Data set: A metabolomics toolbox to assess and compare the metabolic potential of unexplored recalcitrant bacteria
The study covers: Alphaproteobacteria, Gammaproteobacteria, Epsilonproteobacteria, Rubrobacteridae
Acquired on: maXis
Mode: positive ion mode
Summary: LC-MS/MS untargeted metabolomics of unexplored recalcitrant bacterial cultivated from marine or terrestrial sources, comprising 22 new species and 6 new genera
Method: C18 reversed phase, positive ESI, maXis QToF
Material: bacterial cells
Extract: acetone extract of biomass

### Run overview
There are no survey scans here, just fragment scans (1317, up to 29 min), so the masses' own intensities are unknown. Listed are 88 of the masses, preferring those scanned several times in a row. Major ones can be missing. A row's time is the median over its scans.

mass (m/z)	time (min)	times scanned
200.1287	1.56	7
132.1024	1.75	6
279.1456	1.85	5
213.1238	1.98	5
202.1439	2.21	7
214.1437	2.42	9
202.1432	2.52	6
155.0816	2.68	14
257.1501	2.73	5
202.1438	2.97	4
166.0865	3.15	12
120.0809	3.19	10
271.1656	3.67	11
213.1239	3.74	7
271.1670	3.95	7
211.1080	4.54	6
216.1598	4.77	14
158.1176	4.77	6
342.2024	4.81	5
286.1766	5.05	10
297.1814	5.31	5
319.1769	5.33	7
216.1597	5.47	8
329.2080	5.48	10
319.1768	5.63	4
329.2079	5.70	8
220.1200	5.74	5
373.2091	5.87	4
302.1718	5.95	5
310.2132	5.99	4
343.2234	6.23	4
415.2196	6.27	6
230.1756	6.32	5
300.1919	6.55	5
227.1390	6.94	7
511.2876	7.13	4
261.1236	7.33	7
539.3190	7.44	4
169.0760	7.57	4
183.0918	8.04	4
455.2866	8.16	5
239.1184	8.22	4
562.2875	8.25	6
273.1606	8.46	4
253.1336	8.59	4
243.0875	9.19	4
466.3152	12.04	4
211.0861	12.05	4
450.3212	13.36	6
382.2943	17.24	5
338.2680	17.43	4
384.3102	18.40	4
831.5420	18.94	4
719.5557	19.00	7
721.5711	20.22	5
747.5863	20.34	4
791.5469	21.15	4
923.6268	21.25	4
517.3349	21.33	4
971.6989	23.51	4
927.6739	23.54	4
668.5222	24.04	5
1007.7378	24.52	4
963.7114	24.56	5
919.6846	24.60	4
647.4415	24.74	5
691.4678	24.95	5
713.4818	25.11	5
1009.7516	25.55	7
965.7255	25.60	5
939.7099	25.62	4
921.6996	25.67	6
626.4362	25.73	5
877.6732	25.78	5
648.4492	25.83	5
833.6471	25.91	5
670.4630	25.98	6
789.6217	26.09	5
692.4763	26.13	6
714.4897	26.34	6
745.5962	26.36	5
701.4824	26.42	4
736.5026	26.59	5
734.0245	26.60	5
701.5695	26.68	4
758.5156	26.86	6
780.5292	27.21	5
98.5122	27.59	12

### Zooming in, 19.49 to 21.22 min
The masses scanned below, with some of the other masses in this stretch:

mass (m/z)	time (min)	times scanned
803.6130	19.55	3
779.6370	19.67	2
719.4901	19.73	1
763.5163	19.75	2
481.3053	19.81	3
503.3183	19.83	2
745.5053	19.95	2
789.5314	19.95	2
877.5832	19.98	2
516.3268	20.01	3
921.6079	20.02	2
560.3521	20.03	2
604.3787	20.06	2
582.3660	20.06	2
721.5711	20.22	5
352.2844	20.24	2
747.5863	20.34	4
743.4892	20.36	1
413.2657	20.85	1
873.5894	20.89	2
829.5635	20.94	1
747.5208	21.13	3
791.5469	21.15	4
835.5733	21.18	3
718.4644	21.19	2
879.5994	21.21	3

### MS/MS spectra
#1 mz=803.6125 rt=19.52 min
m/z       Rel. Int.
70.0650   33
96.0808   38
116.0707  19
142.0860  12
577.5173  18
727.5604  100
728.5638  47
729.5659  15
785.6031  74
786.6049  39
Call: Mass differences fit H2O to 785.6031. Small ions: 116.0707 C5H10NO2+, 96.0808 C6H10N+, 70.0650 C4H8N+. Commonly read as 70.0650 (proline immonium), though other structures fit. No formula scored well. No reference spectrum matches.

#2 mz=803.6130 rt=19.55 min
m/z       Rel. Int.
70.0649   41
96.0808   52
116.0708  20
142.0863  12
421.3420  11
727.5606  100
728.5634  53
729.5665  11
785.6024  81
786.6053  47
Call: Mass differences fit H2O to 785.6024. Small ions: 116.0708 C5H10NO2+, 96.0808 C6H10N+, 70.0649 C4H8N+. Commonly read as 70.0649 (proline immonium), though other structures fit. No formula scored well. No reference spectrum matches.

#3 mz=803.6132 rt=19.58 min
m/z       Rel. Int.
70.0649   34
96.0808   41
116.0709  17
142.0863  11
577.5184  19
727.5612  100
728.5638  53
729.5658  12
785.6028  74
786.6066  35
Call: Mass differences fit H2O to 785.6028. Small ions: 116.0709 C5H10NO2+, 96.0808 C6H10N+, 70.0649 C4H8N+. Commonly read as 70.0649 (proline immonium), though other structures fit. No formula scored well. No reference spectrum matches.

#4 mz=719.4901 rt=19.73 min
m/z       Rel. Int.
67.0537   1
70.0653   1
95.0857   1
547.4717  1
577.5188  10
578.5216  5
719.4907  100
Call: Small ions: 95.0857 C7H11+, 70.0653 C4H8N+. No formula scored well. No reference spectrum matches.

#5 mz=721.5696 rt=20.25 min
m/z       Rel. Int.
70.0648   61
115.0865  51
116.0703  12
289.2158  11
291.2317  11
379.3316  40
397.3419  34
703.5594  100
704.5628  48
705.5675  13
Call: C42H77N2O7+; most likely C42H76N2O7 as [M+H]+. No structure assigned. Confidence 0.91.
Peak assignments:
- 703.5594: C42H75N2O6+ (loss of H2O)
- 397.3419: C23H45N2O3+
- 379.3316: C23H43N2O2+
- 291.2317: C19H31O2+
- 289.2158: C19H29O2+
- 116.0703: C5H10NO2+
- 115.0865: C5H11N2O+
- 70.0648: C4H8N+

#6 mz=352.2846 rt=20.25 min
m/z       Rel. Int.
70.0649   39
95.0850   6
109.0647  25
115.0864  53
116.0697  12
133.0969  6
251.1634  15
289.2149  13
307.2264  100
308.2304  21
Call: Tentative composition C21H38NO3+. Confidence 0.73.
Peak assignments:
- 307.2264: C19H31O3+ (loss of C2H7N)
- 289.2149: C19H29O2+
- 251.1634: C15H23O3+
- 116.0697: C5H10NO2+
- 109.0647: C7H9O+
- 95.0850: C7H11+
- 70.0649: C4H8N+

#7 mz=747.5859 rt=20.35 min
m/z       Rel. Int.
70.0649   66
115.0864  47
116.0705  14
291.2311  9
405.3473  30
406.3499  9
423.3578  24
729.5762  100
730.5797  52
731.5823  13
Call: Mass differences fit H2O to 729.5762. Small ions: 116.0705 C5H10NO2+, 115.0864 C5H11N2O+, 70.0649 C4H8N+. Commonly read as 70.0649 (proline immonium), though other structures fit. No formula scored well. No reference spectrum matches.

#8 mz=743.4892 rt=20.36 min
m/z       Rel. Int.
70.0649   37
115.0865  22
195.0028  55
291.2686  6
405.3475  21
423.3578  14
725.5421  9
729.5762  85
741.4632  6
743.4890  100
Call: Small ions: 115.0865 C5H11N2O+, 70.0649 C4H8N+. Commonly read as 70.0649 (proline immonium), though other structures fit. No formula scored well. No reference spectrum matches.

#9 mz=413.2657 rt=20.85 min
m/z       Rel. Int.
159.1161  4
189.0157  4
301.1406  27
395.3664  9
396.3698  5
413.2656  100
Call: C24H38NaO4+; most likely C24H38O4 as [M+Na]+. No structure assigned. Confidence 0.88. Class: Benzene and substituted derivatives.
Candidates for C24H38O4 [M+Na]+, with the chance of each:
- Dioctyl Phthalate, CCCCCCCCOC(=O)c1ccccc1C(=O)OCCCCCCCC, p=0.44
- Diisooctyl phthalate, CC(C)CCCCCOC(=O)c1ccccc1C(=O)OCCCCCC(C)C, p=0.23
- CCCCCCC(C)OC(=O)c1ccccc1C(=O)OC(C)CCCCCC, p=0.03
- none of these, p=0.30
Peak assignments:
- 413.2656: C24H38NaO4+ (precursor)
- 301.1406: C16H22NaO4+
- 189.0157: C8H6NaO4+
- 159.1161: C12H15+

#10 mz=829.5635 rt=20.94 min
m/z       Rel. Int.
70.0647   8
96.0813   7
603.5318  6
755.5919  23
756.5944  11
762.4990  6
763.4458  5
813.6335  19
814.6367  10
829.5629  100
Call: Small ions: 96.0813 C6H10N+, 70.0647 C4H8N+. Commonly read as 70.0647 (proline immonium), though other structures fit. No formula scored well. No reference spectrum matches.

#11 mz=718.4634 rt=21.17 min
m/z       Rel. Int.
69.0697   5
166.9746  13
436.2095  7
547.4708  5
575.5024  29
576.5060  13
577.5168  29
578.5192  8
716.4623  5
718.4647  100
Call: Small ions: 69.0697 C5H9+. No formula scored well. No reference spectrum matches.

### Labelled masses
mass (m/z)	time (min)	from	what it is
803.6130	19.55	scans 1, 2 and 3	not assigned
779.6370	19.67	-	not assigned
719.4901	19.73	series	probably a PEG-type polymer or detergent, in a series with steps of C2H4O
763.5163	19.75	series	probably a PEG-type polymer or detergent, in a series with steps of C2H4O
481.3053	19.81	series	probably a PEG-type polymer or detergent, in a series with steps of C2H4O
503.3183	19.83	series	probably a PEG-type polymer or detergent, in a series with steps of C2H4O
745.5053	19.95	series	probably a PEG-type polymer or detergent, in a series with steps of C2H4O
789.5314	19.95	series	probably a PEG-type polymer or detergent, in a series with steps of C2H4O
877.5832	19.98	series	probably a PEG-type polymer or detergent, in a series with steps of C2H4O
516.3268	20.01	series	probably a PEG-type polymer or detergent, in a series with steps of C2H4O
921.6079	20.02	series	probably a PEG-type polymer or detergent, in a series with steps of C2H4O
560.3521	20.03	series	probably a PEG-type polymer or detergent, in a series with steps of C2H4O
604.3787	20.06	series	probably a PEG-type polymer or detergent, in a series with steps of C2H4O
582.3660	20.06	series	probably a PEG-type polymer or detergent, in a series with steps of C2H4O
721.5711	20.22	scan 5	probably C42H76N2O7 [M+H]+
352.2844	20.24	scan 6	tentatively C21H38NO3+
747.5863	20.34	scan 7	not assigned
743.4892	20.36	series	probably a PEG-type polymer or detergent, in a series with steps of C2H4O
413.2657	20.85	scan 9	probably C24H38O4 [M+Na]+
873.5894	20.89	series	probably a PEG-type polymer or detergent, in a series with steps of C2H4O
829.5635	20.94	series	probably a PEG-type polymer or detergent, in a series with steps of C2H4O
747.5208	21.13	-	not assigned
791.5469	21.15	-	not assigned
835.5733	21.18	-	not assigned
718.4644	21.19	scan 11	not assigned
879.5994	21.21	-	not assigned